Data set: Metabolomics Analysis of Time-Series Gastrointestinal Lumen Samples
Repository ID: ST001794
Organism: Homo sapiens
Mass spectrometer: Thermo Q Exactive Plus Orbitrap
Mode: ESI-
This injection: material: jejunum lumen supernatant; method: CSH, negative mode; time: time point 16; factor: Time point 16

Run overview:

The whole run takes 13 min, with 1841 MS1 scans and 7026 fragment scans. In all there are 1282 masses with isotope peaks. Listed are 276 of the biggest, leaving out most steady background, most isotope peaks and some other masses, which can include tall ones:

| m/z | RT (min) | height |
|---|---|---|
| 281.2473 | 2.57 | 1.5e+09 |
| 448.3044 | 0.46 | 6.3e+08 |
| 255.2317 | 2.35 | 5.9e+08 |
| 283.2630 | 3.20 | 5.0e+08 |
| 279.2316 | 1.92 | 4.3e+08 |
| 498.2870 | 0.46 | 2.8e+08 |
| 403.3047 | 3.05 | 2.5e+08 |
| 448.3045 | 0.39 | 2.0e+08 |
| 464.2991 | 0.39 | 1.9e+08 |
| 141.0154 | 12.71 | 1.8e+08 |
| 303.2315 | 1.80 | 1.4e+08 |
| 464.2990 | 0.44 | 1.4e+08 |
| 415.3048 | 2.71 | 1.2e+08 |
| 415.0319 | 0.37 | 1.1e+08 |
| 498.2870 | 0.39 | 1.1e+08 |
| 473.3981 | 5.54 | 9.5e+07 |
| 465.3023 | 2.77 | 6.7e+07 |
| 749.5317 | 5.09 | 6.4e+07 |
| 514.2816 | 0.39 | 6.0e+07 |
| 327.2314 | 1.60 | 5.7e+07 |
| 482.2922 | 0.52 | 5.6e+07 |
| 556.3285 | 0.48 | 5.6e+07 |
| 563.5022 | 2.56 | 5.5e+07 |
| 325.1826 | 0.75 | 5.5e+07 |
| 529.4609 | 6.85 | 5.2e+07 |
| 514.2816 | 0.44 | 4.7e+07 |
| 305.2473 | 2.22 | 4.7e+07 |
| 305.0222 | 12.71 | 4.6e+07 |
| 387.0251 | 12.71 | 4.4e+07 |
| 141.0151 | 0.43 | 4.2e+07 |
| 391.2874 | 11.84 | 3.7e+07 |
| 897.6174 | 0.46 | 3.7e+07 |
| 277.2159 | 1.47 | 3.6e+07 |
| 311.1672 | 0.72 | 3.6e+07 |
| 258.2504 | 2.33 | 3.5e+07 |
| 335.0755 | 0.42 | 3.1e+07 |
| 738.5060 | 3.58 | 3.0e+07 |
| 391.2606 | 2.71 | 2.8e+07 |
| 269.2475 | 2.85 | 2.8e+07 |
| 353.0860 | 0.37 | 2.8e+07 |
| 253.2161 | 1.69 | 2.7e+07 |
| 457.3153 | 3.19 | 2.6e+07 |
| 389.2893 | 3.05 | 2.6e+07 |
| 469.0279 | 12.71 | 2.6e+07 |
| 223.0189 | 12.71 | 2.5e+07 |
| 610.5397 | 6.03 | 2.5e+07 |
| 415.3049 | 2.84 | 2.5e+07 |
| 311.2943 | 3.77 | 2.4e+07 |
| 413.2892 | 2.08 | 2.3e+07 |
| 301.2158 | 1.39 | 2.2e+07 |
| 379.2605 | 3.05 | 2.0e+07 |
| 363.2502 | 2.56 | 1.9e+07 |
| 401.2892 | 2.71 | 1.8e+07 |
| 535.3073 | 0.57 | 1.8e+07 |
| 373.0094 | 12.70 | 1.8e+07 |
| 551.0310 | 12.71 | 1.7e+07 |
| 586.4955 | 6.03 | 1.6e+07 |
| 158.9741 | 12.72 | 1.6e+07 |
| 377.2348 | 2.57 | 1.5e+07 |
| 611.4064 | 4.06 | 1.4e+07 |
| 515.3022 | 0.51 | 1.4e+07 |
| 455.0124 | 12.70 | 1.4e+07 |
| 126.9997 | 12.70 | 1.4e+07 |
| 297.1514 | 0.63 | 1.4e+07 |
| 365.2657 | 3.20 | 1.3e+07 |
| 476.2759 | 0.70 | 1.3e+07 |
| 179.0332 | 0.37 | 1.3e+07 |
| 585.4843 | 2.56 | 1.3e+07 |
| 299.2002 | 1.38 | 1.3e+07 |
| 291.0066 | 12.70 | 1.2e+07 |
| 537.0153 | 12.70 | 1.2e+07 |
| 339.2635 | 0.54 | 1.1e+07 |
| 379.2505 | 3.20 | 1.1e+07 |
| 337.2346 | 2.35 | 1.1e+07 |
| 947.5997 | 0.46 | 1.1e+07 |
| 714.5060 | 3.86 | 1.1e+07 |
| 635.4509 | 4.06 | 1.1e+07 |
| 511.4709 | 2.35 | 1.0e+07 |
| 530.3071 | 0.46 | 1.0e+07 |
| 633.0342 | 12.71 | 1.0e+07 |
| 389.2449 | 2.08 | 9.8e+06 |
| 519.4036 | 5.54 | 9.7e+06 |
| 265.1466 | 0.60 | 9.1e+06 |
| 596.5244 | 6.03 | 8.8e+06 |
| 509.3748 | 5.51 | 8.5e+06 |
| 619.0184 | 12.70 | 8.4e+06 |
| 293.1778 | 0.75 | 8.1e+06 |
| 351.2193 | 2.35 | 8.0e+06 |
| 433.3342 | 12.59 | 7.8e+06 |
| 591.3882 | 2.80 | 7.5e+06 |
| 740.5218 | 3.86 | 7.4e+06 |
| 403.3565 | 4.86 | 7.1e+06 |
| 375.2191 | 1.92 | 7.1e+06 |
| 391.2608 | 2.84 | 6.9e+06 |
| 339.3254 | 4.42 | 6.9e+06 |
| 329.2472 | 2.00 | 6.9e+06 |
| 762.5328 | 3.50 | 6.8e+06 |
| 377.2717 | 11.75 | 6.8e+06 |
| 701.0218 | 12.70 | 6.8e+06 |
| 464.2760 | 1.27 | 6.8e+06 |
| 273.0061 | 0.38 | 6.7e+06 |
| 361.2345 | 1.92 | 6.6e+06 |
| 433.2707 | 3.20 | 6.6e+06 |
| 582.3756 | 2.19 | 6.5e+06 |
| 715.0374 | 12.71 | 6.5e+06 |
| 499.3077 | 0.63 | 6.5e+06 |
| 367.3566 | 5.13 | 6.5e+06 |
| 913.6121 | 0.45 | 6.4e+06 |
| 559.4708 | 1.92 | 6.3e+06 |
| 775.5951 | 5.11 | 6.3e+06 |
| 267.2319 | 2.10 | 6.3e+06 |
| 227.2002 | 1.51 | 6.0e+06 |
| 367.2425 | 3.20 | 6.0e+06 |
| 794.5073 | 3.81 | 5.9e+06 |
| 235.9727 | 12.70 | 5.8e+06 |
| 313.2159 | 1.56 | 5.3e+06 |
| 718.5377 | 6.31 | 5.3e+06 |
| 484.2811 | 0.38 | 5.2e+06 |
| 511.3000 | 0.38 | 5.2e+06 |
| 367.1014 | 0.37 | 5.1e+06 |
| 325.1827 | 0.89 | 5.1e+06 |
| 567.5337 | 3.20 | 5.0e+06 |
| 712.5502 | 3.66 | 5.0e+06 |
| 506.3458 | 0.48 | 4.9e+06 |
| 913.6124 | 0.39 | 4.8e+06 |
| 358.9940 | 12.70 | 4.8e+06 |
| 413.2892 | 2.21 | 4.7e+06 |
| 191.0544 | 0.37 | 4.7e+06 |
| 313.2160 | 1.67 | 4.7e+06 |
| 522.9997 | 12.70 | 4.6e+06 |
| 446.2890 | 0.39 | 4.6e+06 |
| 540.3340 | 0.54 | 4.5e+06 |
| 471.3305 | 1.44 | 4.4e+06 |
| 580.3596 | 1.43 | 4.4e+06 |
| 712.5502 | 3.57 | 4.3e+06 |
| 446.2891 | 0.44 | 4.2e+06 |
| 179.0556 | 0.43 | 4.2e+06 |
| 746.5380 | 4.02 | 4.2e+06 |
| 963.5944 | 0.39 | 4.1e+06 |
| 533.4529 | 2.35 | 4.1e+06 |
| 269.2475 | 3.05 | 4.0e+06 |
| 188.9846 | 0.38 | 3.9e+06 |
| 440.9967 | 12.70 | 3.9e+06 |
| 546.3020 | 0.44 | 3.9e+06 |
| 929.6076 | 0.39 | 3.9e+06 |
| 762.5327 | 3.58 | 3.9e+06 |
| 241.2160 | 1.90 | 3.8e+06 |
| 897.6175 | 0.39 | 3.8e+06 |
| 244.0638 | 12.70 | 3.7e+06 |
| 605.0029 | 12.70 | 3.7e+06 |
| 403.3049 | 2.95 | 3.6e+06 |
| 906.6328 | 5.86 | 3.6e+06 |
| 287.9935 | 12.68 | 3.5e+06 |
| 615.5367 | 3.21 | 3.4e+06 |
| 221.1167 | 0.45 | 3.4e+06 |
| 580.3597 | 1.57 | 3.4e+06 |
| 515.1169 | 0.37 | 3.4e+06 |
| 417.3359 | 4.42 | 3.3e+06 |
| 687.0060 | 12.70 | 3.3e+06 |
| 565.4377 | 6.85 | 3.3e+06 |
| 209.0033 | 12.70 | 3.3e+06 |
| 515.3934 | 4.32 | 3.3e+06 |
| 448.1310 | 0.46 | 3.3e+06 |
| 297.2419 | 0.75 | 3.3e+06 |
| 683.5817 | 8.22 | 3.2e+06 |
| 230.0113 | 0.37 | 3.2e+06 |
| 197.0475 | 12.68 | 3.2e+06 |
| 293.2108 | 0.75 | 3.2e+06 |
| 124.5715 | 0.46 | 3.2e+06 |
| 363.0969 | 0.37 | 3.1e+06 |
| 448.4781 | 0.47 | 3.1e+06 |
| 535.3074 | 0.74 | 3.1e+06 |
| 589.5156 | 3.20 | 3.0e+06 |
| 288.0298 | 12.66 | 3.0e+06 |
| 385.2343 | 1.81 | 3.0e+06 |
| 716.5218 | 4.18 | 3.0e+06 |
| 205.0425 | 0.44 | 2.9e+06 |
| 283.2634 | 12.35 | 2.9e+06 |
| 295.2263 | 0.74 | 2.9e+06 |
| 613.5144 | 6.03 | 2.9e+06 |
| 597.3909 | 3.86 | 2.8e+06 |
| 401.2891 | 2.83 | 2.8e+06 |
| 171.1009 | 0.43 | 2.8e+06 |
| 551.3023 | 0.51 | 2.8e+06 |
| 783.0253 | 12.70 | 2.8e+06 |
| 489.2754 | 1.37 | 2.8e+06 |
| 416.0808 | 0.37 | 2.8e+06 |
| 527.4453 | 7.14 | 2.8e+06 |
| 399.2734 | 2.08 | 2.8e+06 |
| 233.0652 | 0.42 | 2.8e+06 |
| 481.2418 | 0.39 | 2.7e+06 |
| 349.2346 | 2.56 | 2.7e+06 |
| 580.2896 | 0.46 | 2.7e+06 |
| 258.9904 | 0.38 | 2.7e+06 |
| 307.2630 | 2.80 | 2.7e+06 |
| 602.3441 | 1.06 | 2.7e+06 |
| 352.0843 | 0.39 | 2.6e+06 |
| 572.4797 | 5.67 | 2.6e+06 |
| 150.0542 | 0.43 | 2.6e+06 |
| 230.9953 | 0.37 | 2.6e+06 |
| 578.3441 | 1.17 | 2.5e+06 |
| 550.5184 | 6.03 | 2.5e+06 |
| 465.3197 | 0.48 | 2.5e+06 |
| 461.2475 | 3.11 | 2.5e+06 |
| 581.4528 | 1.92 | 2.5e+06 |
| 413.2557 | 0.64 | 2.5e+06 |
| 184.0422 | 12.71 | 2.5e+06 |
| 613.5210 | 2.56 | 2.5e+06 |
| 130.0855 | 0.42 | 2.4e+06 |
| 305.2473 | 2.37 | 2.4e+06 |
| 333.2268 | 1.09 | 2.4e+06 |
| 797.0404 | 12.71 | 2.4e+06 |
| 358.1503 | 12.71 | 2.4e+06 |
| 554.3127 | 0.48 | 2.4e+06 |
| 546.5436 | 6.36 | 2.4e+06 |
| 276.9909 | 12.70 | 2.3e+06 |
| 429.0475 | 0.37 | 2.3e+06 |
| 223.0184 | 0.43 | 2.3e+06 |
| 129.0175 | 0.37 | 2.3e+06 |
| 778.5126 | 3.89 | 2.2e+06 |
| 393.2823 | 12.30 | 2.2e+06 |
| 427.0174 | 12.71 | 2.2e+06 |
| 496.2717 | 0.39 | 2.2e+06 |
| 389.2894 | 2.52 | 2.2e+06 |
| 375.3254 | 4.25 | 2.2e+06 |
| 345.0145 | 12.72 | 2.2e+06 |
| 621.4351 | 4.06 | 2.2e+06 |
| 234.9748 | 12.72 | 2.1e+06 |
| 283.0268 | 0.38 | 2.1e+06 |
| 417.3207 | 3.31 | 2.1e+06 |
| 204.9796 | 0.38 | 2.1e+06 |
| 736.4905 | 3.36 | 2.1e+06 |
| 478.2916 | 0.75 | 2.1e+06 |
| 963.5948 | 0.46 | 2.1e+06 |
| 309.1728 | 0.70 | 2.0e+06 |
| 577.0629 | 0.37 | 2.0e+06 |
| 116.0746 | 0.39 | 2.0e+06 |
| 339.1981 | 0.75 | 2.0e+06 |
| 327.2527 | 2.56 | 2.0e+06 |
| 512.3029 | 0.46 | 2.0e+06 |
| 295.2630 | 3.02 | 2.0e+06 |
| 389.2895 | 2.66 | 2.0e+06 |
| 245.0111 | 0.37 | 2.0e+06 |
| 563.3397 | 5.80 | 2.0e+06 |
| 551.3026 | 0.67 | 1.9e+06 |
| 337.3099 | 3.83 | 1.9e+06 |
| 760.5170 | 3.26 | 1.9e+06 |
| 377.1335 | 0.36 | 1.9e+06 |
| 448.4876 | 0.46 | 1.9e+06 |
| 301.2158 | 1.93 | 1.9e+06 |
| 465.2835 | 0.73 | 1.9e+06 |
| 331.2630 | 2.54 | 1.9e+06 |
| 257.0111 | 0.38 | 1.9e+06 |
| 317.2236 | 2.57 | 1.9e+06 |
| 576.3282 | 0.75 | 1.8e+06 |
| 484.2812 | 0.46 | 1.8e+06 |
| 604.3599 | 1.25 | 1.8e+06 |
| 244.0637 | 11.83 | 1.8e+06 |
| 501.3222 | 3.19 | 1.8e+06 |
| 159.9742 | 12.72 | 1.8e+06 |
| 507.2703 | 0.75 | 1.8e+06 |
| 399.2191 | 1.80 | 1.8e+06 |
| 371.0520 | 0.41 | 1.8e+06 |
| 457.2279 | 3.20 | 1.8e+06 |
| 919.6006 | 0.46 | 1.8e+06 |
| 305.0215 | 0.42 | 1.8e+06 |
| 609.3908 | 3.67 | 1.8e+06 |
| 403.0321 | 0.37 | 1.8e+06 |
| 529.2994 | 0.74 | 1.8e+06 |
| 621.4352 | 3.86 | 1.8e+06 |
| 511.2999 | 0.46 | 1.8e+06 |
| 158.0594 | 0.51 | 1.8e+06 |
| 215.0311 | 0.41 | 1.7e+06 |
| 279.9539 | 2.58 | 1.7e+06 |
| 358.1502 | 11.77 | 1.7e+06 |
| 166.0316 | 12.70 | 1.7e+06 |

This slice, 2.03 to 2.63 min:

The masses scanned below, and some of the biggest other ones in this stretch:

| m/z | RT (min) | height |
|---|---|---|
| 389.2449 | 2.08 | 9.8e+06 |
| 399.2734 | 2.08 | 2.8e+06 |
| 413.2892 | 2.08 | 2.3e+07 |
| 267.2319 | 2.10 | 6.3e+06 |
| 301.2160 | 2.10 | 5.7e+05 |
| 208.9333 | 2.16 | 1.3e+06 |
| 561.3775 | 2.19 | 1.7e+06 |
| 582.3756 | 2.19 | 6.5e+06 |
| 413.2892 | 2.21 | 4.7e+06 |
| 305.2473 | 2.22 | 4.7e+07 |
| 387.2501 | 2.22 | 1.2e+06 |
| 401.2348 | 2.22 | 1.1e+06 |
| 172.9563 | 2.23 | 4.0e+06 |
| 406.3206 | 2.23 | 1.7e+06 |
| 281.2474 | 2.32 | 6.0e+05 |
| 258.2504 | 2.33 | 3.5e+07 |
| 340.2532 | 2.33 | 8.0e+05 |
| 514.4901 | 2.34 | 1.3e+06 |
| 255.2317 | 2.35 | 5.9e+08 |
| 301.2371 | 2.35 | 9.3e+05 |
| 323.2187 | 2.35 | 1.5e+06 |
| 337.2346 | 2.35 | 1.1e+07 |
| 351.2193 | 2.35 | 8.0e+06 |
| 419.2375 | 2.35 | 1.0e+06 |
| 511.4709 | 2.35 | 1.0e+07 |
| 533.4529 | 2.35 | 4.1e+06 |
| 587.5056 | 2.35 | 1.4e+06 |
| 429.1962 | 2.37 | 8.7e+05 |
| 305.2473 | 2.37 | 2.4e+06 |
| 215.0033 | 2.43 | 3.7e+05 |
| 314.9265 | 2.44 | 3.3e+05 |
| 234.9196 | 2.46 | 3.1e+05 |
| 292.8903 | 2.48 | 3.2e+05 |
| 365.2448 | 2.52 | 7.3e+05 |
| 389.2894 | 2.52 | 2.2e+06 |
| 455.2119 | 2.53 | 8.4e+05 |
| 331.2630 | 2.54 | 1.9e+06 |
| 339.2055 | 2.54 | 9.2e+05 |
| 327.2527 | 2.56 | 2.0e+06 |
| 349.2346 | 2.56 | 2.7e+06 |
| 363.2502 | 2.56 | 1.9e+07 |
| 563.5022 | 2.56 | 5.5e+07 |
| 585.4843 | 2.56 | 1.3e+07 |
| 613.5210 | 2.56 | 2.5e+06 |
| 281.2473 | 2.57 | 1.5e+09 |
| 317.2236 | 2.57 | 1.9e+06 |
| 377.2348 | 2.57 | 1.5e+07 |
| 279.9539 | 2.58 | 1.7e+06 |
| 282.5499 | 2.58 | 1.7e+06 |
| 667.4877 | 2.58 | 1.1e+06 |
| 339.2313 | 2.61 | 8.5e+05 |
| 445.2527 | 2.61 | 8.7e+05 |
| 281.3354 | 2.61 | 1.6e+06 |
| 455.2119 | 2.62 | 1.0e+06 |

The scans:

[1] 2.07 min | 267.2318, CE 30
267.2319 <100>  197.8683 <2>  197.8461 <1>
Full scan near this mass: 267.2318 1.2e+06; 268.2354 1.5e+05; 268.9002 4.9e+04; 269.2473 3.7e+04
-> Composition C17H31O2-; not identified further. This scan alone may not settle the call.

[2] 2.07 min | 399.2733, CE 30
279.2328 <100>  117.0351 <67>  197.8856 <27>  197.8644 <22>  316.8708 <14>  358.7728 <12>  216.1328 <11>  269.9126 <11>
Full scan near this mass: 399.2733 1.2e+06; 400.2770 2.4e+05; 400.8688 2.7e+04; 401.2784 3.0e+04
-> Composition C22H39O6-; not identified further. This scan alone may not settle the call.

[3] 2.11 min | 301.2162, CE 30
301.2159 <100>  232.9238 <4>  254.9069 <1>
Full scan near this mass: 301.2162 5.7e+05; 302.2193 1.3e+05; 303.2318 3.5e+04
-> Composition C20H29O2-; not identified further. This scan alone may not settle the call.

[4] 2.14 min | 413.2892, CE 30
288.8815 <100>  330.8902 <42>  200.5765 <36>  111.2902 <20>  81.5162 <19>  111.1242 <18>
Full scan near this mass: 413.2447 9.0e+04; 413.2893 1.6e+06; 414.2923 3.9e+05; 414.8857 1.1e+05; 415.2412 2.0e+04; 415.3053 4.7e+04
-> Appears at about the same time as scan 2, and the two masses fit one molecule, C21H38O4, as [M+HCOO]- there and [M+CH3COO]- here. So this ion is probably C23H41O6-.

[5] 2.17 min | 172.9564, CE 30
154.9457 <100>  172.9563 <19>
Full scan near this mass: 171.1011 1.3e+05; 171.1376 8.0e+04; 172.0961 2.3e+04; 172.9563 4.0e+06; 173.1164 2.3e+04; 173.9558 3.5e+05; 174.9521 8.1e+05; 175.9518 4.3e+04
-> Ion formula probably C7H3Cl2O-. Possibly formed in the source.

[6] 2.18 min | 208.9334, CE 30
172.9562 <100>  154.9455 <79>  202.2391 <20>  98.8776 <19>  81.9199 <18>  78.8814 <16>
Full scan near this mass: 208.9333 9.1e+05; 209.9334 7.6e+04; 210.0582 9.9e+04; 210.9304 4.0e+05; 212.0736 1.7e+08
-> Likely inorganic or metal-containing ion.

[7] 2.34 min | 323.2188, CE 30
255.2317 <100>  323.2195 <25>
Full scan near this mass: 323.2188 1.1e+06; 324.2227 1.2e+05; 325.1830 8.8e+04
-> Likely formula C17H34O4 ([M+Na-2H]-, ion C17H32NaO4-). Class: Fatty Acyls. This ion alone may not settle the call.
Fragment ions: 255.2317: C16H31O2- (loss of CHNaO2); 323.2195: C17H32NaO4- precursor

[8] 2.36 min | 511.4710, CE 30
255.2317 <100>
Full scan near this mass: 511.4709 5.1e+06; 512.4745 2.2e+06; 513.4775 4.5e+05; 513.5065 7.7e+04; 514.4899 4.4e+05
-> Ion formula probably C32H63O4-.
Fragment ions: 255.2317: C16H31O2-

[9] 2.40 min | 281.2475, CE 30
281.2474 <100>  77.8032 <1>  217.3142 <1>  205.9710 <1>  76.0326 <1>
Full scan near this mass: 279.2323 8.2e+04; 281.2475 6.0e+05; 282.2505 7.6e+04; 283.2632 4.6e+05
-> Ion formula probably C18H33O2-. This scan alone may not settle the call.

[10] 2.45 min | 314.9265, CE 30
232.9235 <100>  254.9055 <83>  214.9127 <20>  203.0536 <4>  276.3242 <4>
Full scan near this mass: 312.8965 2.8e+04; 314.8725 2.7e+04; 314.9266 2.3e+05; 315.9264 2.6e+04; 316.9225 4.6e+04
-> Likely inorganic or metal-containing ion.

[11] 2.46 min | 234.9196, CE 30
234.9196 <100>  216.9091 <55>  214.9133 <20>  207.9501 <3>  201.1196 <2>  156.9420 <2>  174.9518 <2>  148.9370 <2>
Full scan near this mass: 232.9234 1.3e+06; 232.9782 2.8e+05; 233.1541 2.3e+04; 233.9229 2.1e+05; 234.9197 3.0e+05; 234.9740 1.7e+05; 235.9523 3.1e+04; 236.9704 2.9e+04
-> Precursor loses H2O to 216.9091, HF to 214.9133. Formula: undetermined. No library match.

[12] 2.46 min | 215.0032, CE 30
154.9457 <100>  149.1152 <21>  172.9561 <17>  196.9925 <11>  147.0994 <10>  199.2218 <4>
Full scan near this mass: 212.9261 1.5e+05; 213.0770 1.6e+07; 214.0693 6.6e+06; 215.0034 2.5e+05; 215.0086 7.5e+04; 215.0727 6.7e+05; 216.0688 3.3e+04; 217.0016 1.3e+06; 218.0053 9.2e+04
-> Candidate ion formulas, none certain: C10H9Cl2O-, score 0.71. Top candidate: [M-H]- of C10H10Cl2O. If C10H9Cl2O-: fragment formulas: 196.9925 C10H7Cl2-, 172.9561 C7H3Cl2O-. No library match. The spectrum may be mixed.

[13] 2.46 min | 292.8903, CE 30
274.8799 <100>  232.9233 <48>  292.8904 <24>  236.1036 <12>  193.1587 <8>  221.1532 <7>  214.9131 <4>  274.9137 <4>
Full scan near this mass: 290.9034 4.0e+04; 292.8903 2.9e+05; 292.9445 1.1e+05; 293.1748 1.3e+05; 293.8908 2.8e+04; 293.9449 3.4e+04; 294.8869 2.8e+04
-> Likely inorganic or metal-containing ion.

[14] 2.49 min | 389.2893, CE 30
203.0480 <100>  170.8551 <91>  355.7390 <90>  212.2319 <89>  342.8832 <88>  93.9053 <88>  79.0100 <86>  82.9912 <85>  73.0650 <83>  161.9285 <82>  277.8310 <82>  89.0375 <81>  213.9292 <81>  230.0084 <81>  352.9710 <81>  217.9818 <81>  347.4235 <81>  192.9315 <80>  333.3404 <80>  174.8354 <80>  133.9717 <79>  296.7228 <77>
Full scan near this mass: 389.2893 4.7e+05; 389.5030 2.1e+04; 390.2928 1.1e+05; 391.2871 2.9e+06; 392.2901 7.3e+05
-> Ion formula probably C21H41O6-. This scan alone may not settle the call. Some main peaks are unassigned, so the spectrum may be mixed.

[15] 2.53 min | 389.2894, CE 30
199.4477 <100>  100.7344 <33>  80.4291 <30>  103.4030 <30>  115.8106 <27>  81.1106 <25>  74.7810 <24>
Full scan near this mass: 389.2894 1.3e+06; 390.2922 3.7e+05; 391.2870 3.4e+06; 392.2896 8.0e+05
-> Ion formula probably C21H41O6-. This scan alone may not settle the call. Some main peaks are unassigned, so the spectrum may be mixed.

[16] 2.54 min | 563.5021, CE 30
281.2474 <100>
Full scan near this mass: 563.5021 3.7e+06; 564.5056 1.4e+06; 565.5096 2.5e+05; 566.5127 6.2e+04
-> Composition C36H67O4-; not identified further. This ion alone may not settle the call.
Fragment ions: 281.2474: C18H33O2-

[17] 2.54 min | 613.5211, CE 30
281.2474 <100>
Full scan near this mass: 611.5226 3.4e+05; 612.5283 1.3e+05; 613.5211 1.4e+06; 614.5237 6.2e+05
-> Ion formula probably C37H71O6-.

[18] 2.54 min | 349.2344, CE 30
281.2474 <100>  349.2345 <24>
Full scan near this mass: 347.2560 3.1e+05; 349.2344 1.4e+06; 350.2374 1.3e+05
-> Likely formula C19H36O4 ([M+Na-2H]-, ion C19H34NaO4-). This ion alone may not settle the call.
Fragment ions: 281.2474: C18H33O2- (loss of CHNaO2); 349.2345: C19H34NaO4- precursor

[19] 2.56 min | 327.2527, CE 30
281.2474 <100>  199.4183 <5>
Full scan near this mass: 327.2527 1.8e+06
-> Elutes with scan 18, and together they fit one molecule, C19H36O4, as [M+Na-2H]- there and [M-H]- here. The ion is then C19H35O4-.
Fragment ions: 281.2474: C18H33O2- (loss of CH2O2)

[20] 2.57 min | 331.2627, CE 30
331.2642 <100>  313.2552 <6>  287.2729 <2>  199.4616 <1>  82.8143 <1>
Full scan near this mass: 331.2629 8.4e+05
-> Composition C22H35O2-; not identified further.

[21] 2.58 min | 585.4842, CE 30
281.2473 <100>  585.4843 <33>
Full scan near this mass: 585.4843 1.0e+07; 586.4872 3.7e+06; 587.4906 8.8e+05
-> [M+Na-2H]- of C36H68O4; probably FAHFA 36:1, CCCCCCCCC=CCCCCCCCC(=O)OC(CCCCCCCCC)CCCCCCCC(=O)O or a near isomer. This ion alone may not settle the call.
Fragment ions: 281.2473: C18H33O2-; 585.4843: C36H66NaO4- precursor

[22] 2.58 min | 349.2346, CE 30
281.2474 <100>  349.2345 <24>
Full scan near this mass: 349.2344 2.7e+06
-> Likely formula C19H36O4 ([M+Na-2H]-, ion C19H34NaO4-). This ion alone may not settle the call.
Fragment ions: 281.2474: C18H33O2- (loss of CHNaO2); 349.2345: C19H34NaO4- precursor

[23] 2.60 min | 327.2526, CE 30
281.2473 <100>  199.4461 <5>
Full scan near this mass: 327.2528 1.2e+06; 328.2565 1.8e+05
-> Elutes with scan 18, and the two masses fit one molecule, C19H36O4, as [M+Na-2H]- there and [M-H]- here. The ion is then C19H35O4-.
Fragment ions: 281.2473: C18H33O2- (loss of CH2O2)

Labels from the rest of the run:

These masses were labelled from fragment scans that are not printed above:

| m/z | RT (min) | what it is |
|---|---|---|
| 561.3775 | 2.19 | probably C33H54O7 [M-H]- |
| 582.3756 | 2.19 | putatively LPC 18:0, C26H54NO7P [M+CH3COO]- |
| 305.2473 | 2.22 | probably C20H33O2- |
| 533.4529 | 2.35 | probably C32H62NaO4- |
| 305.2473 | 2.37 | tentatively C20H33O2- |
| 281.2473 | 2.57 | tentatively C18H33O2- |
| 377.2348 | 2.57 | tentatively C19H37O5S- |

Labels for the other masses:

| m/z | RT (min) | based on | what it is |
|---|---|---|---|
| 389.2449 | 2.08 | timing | probably [M+Cl]- of the molecule that gives 413.2892 (tentatively C21H38O4) |
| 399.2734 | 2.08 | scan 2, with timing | probably [M+HCOO]- of the molecule that gives 413.2892 (tentatively C21H38O4) |
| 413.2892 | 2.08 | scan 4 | tentatively C23H41O6- (the spectrum may be mixed), which with 399.2734 and 389.2449 fits [M+CH3COO]- of C21H38O4 |
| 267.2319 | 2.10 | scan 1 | probably C17H31O2- |
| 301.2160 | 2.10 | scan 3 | probably C20H29O2- |
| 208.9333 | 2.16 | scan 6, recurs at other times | probably an inorganic or metal-containing ion (perhaps background, or a peak's tail) |
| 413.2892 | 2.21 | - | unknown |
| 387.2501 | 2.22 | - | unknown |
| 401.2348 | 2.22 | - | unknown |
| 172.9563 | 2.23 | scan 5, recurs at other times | tentatively C7H3Cl2O- (perhaps background, or a peak's tail) |
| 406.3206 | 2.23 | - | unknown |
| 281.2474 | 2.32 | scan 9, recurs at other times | tentatively C18H33O2- (perhaps background, or a peak's tail) |
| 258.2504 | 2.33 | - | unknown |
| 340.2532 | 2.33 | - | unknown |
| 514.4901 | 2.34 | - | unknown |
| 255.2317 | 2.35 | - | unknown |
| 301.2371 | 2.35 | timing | probably [M-H]- of the molecule that gives 323.2187 (C17H34O4) |
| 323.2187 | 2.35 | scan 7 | probably C17H34O4 [M+Na-2H]- |
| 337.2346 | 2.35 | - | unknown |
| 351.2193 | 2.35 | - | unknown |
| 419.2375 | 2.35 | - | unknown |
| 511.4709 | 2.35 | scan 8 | tentatively C32H63O4- |
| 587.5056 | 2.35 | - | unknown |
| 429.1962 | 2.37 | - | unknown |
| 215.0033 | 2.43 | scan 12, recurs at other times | unknown (perhaps background, or a peak's tail) |
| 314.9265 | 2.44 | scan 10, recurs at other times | probably an inorganic or metal-containing ion (perhaps background, or a peak's tail) |
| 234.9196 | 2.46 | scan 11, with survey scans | probably an isotope peak of 232.9234 |
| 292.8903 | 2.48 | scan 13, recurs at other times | probably an inorganic or metal-containing ion (perhaps background, or a peak's tail) |
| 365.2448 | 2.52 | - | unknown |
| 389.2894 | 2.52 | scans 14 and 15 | tentatively C21H41O6- (the spectrum may be mixed) |
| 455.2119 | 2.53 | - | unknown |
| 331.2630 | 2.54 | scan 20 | probably C22H35O2- |
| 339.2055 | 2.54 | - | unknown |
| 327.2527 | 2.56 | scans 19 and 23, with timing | probably [M-H]- of the molecule that gives 349.2346 (C19H36O4) |
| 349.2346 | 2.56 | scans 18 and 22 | probably C19H36O4 [M+Na-2H]- |
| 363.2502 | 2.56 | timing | probably [M-H+CH3COONa]- of the molecule that gives 281.2473 (tentatively C18H34O2) |
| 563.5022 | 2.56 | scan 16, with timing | probably [M-H]- of the molecule that gives 585.4843 (likely FAHFA 36:1 or an isomer) |
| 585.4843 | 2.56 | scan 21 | likely FAHFA 36:1 or an isomer, C36H68O4 [M+Na-2H]- |
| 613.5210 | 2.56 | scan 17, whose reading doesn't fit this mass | unknown |
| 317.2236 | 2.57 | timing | probably [M+Cl]- of the molecule that gives 281.2473 (tentatively C18H34O2) |
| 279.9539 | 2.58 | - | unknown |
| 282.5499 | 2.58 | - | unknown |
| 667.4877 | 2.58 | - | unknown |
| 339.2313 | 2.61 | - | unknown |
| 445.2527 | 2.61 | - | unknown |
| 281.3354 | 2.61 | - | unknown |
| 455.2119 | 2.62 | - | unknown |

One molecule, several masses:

- At 2.08 min, 3 masses probably come from one molecule, C21H38O4: 413.2892 [M+CH3COO]-, 399.2734 [M+HCOO]- and 389.2449 [M+Cl]-.
- At 2.35 min, 2 masses probably come from one molecule, C17H34O4: 323.2187 [M+Na-2H]- and 301.2371 [M-H]-.
- At 2.56 min, 2 masses probably come from one molecule, likely FAHFA 36:1 or an isomer (C36H68O4): 585.4843 [M+Na-2H]- and 563.5022 [M-H]-.
- At 2.56 min, 2 masses probably come from one molecule, C19H36O4: 349.2346 [M+Na-2H]- and 327.2527 [M-H]-.
- At 2.57 min, 3 masses probably come from one molecule, C18H34O2: 281.2473 [M-H]-, 317.2236 [M+Cl]- and 363.2502 [M-H+CH3COONa]-.